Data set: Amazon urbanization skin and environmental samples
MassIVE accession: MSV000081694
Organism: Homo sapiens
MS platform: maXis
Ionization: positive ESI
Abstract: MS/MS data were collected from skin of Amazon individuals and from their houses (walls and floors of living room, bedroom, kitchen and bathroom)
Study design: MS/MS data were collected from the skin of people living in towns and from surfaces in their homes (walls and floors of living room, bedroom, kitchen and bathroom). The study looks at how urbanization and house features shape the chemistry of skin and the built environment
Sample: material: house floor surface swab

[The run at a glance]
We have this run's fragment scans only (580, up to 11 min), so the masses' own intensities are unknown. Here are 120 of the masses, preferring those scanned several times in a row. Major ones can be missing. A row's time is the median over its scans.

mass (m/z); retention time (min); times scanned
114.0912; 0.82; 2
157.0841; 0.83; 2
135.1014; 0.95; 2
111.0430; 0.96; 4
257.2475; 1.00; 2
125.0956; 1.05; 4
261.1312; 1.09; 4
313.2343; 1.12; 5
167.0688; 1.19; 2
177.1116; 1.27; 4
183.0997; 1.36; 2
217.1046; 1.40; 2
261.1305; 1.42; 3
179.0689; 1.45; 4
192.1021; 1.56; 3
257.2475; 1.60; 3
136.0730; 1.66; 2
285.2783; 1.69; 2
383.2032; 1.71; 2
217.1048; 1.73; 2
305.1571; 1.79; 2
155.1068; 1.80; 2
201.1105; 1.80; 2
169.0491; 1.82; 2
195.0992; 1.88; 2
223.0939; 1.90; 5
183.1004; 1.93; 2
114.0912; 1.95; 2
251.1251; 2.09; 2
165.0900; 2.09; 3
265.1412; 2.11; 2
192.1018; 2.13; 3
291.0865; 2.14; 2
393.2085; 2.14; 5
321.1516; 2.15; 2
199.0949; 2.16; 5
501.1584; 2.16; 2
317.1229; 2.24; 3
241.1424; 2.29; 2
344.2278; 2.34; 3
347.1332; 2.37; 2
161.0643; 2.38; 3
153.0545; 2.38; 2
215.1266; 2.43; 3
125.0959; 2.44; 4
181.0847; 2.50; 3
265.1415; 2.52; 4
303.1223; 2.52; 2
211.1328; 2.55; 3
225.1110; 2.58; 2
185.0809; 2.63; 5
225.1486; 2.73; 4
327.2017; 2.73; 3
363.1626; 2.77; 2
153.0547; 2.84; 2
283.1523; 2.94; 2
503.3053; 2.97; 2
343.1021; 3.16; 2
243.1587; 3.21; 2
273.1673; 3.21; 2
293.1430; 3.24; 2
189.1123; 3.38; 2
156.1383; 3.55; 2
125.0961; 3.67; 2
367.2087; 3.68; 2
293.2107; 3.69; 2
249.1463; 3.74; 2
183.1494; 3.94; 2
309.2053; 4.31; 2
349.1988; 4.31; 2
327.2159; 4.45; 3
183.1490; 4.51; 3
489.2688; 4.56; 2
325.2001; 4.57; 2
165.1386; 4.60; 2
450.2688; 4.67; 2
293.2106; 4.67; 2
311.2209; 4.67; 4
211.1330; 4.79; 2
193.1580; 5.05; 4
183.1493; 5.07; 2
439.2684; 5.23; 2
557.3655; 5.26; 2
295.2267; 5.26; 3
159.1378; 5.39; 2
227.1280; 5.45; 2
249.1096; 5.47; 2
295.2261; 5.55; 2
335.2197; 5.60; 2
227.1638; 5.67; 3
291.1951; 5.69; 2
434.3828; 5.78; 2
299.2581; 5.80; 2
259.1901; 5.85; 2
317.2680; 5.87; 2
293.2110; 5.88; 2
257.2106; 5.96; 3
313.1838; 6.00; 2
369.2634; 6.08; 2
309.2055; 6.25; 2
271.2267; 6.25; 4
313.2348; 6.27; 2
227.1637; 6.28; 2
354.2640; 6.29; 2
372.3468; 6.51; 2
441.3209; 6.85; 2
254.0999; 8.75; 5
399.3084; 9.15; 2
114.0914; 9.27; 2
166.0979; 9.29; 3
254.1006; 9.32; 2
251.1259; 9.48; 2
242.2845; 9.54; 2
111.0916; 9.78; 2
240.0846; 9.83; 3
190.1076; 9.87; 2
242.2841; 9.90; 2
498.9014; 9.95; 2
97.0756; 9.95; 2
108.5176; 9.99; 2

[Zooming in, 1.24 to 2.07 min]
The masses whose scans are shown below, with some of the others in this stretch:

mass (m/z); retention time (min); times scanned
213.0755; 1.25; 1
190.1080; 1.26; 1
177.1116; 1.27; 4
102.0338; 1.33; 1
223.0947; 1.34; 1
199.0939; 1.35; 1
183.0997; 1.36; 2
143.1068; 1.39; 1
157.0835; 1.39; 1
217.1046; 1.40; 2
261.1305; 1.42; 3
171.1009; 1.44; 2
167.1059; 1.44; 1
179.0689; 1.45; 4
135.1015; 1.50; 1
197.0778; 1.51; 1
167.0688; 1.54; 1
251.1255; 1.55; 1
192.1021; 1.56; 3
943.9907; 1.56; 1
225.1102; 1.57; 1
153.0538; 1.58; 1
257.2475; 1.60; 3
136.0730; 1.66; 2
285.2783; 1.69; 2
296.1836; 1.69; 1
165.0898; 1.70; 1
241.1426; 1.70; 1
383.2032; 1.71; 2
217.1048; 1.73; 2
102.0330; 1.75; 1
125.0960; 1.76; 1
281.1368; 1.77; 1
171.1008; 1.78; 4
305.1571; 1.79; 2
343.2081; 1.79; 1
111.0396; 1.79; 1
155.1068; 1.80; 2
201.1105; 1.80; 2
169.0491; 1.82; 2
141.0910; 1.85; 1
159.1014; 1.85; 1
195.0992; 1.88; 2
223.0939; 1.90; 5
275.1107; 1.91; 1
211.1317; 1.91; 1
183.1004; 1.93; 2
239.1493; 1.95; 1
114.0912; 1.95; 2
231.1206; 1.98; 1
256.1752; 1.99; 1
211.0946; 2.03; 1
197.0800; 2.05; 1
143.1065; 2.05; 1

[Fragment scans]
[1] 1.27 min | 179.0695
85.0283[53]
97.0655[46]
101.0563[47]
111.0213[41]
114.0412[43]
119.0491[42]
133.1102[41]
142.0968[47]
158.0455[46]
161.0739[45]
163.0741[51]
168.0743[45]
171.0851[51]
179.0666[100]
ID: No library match. No confident formula. Precursor loses C2H4O2 to 119.0491. Low-mass fragments fit 97.0655 C6H9O+, 85.0283 C4H5O2+.

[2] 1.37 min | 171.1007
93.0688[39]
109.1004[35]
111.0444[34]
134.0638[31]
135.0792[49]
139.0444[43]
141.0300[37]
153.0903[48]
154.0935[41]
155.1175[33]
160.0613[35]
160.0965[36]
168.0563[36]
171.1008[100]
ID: Ion formula probably C9H15O3+. Much of the strong signal is not assigned to this ion.

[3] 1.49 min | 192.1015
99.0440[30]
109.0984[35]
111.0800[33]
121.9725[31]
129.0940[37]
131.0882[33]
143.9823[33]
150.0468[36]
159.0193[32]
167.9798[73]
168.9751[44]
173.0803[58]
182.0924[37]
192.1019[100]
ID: Ion formula probably C11H14NO2+. Much of the strong signal is not assigned to this ion.

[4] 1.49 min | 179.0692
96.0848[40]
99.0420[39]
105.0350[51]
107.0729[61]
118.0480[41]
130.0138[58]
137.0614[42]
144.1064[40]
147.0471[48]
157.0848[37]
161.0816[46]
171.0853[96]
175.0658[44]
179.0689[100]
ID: Ion formula probably C10H11O3+. The call may need more than this one scan. Much of the strong signal is not assigned to this ion.

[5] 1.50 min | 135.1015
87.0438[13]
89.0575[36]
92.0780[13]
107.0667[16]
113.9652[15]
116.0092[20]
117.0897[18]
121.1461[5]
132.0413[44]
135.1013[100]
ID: Ion C6H15O3+, likely [M+H]+ of C6H14O3; structure open.

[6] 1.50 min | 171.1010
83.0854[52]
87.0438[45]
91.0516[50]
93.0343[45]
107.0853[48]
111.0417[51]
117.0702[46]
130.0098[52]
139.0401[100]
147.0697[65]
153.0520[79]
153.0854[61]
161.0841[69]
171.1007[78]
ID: Ion formula probably C9H15O3+. Much of the strong signal is not assigned to this ion.

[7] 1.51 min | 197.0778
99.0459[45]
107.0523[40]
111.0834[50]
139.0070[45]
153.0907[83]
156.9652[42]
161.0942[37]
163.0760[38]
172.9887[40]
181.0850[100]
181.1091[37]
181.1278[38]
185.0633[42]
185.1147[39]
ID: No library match. No confident formula.

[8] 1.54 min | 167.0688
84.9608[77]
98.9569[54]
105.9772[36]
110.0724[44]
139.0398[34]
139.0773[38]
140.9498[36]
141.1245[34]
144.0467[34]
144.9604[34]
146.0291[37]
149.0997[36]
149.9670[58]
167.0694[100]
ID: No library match. No confident formula.

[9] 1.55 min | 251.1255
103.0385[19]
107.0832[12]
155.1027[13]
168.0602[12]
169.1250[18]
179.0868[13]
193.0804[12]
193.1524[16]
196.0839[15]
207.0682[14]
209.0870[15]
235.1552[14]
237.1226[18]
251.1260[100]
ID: Ion formula probably C12H20NaO4+. Much of the strong signal is not assigned to this ion.

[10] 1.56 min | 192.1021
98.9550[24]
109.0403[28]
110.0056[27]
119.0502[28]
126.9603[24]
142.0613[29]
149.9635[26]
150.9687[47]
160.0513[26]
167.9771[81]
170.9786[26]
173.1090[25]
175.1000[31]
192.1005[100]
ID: Ion formula probably C11H14NO2+. Much of the strong signal is not assigned to this ion.

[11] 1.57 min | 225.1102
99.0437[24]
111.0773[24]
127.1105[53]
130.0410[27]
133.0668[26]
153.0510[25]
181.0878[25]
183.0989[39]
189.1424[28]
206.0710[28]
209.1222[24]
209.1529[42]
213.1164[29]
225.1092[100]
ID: Ion formula probably C10H18NaO4+.

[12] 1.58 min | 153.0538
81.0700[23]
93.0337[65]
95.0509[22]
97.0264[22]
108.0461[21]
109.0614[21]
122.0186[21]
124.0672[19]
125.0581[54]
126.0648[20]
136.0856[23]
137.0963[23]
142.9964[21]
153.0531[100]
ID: Ion formula probably C8H9O3+.

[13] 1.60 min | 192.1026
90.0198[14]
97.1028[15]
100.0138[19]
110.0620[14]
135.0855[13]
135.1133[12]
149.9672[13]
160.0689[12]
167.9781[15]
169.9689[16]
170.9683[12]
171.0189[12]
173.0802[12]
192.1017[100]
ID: Ion formula probably C11H14NO2+. This scan alone may not settle the call. Much of the strong signal is not assigned to this ion.

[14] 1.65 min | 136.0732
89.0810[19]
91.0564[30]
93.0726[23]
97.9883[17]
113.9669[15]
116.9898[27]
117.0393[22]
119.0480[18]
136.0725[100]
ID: Ion formula probably C6H11NNaO+. Much of the strong signal is not assigned to this ion.

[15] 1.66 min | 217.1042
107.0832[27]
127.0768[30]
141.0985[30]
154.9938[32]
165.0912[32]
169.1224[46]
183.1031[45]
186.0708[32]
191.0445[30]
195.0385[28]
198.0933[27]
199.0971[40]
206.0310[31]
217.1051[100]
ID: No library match. No confident formula.

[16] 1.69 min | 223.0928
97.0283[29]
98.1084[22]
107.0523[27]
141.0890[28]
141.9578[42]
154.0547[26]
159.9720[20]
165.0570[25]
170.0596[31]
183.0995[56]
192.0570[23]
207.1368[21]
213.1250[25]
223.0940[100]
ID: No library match. No confident formula.

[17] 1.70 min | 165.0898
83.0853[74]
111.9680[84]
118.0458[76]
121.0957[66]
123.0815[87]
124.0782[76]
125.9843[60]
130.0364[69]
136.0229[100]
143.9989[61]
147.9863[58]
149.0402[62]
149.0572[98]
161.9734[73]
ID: Ion formula probably C10H13O2+. The call may need more than this one scan. Much of the strong signal is not assigned to this ion.

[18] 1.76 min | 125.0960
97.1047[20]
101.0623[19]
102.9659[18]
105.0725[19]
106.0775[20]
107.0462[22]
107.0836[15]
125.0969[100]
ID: Ion C8H13O+, likely [M+H]+ of C8H12O; structure open.

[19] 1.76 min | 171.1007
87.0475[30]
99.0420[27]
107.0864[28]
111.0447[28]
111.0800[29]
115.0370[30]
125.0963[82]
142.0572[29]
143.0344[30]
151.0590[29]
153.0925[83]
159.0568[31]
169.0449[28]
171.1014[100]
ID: Ion formula probably C9H15O3+.

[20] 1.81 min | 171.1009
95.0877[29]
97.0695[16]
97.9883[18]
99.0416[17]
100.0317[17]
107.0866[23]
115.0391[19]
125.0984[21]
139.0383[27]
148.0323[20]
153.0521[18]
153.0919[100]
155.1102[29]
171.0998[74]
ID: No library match. Formula candidates: C9H15O3+, score 0.90. If C9H15O3+: peaks explained: 153.0919 C9H13O2+, 115.0391 C5H7O3+, 107.0866 C8H11+. Precursor loses C4H8 to 115.0391.

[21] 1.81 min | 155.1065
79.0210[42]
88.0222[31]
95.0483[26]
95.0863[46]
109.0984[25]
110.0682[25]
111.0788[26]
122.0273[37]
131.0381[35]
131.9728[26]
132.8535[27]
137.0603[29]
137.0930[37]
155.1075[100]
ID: The ion is C9H15O2+. Much of the strong signal is not assigned to this ion.

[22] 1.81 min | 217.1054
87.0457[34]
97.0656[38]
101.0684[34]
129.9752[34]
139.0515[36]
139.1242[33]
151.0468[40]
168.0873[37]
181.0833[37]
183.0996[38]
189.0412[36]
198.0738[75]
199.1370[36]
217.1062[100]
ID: Ion formula probably C10H17O5+. The call may need more than this one scan. Much of the strong signal is not assigned to this ion.

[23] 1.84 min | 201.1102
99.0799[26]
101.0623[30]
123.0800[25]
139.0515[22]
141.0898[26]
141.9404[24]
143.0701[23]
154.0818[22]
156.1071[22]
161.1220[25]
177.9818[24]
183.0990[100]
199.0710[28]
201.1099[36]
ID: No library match. No confident formula. Precursor loses H2O to 183.0990, C2H4O2 to 141.0898.

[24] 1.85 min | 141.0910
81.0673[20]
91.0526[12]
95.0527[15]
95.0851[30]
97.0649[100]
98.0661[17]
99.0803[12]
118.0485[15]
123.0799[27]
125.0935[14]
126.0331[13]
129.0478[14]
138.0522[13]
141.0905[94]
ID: The ion is C8H13O2+.

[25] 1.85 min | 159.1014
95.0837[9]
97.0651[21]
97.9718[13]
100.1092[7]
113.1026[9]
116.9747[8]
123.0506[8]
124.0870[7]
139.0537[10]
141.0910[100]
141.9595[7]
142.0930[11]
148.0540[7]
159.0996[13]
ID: The ion is C8H15O3+. (p = 0.99).
Fragment ions: 97.0651 C6H9O+ (loss of C2H6O2); 141.0910 C8H13O2+ (loss of H2O)

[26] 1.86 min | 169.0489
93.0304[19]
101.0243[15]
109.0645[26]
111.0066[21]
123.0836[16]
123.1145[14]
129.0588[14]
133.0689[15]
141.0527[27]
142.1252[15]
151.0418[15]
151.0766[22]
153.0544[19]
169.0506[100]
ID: The ion is C8H9O4+. This scan alone may not settle the call.

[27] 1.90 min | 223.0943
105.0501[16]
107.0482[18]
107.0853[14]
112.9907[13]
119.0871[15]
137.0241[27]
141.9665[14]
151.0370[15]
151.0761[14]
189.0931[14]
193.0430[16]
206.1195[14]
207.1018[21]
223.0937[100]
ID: Ion formula probably C10H16NaO4+.

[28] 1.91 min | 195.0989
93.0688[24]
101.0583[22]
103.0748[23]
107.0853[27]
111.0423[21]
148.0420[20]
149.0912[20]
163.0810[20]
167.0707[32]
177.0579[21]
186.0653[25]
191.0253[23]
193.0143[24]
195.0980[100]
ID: Ion formula probably C9H16NaO3+. The call may need more than this one scan. Much of the strong signal is not assigned to this ion.

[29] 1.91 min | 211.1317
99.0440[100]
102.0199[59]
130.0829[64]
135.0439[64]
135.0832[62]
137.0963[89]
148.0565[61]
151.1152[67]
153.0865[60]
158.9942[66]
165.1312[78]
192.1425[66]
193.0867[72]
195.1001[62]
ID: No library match. No confident formula.

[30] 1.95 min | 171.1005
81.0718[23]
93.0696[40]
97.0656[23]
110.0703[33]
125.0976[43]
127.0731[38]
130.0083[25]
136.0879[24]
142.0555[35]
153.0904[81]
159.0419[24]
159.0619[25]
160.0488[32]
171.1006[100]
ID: Ion formula probably C9H15O3+. This scan alone may not settle the call.

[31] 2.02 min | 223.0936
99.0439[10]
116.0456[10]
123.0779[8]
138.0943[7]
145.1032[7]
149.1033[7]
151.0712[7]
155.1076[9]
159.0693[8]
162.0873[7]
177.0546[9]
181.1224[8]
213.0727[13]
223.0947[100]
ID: Ion formula probably C10H16NaO4+. This scan alone may not settle the call.

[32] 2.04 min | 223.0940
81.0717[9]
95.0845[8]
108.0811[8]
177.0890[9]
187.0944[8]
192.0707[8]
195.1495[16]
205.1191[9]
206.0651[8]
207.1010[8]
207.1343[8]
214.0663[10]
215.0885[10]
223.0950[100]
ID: Ion formula probably C10H16NaO4+. This scan alone may not settle the call.

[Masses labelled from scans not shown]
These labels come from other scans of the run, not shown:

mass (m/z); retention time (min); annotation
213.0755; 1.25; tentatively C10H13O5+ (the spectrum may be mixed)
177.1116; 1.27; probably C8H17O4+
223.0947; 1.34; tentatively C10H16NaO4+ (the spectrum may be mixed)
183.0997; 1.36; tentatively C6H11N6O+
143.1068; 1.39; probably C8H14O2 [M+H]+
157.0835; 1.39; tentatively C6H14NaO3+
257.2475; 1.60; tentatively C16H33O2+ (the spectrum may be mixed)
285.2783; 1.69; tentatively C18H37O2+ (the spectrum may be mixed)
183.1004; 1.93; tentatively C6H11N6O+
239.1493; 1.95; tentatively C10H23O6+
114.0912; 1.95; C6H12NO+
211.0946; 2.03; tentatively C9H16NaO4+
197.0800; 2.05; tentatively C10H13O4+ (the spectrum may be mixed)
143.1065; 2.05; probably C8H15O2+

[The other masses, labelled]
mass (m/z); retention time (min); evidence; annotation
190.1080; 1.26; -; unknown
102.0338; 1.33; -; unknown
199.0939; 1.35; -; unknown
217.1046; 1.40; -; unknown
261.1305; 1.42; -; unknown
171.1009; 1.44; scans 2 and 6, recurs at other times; tentatively C9H15O3+ (the spectrum may be mixed) (perhaps background, or a peak's tail)
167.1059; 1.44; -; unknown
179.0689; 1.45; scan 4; tentatively C10H11O3+ (the spectrum may be mixed)
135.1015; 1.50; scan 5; probably C6H14O3 [M+H]+
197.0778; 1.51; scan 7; unknown
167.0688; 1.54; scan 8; unknown
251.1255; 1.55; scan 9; tentatively C12H20NaO4+ (the spectrum may be mixed)
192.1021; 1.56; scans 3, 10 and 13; tentatively C11H14NO2+ (the spectrum may be mixed)
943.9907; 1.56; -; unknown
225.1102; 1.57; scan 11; tentatively C10H18NaO4+
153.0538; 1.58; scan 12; tentatively C8H9O3+
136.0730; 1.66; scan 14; tentatively C6H11NNaO+ (the spectrum may be mixed)
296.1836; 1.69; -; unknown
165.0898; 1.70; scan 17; tentatively C10H13O2+ (the spectrum may be mixed)
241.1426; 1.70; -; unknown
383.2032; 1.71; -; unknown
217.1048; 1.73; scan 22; tentatively C10H17O5+ (the spectrum may be mixed)
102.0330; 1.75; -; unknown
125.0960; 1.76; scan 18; probably C8H12O [M+H]+
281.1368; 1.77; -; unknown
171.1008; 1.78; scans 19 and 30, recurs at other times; tentatively C9H15O3+ (perhaps background, or a peak's tail)
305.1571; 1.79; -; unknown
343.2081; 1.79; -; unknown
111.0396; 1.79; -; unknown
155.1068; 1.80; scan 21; probably C9H15O2+ (the spectrum may be mixed)
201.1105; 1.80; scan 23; unknown
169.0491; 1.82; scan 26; probably C8H9O4+
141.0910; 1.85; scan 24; probably C8H13O2+
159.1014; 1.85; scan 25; C8H15O3+
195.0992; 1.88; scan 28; tentatively C9H16NaO3+ (the spectrum may be mixed)
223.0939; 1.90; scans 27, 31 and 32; tentatively C10H16NaO4+
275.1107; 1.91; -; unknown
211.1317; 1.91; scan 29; unknown
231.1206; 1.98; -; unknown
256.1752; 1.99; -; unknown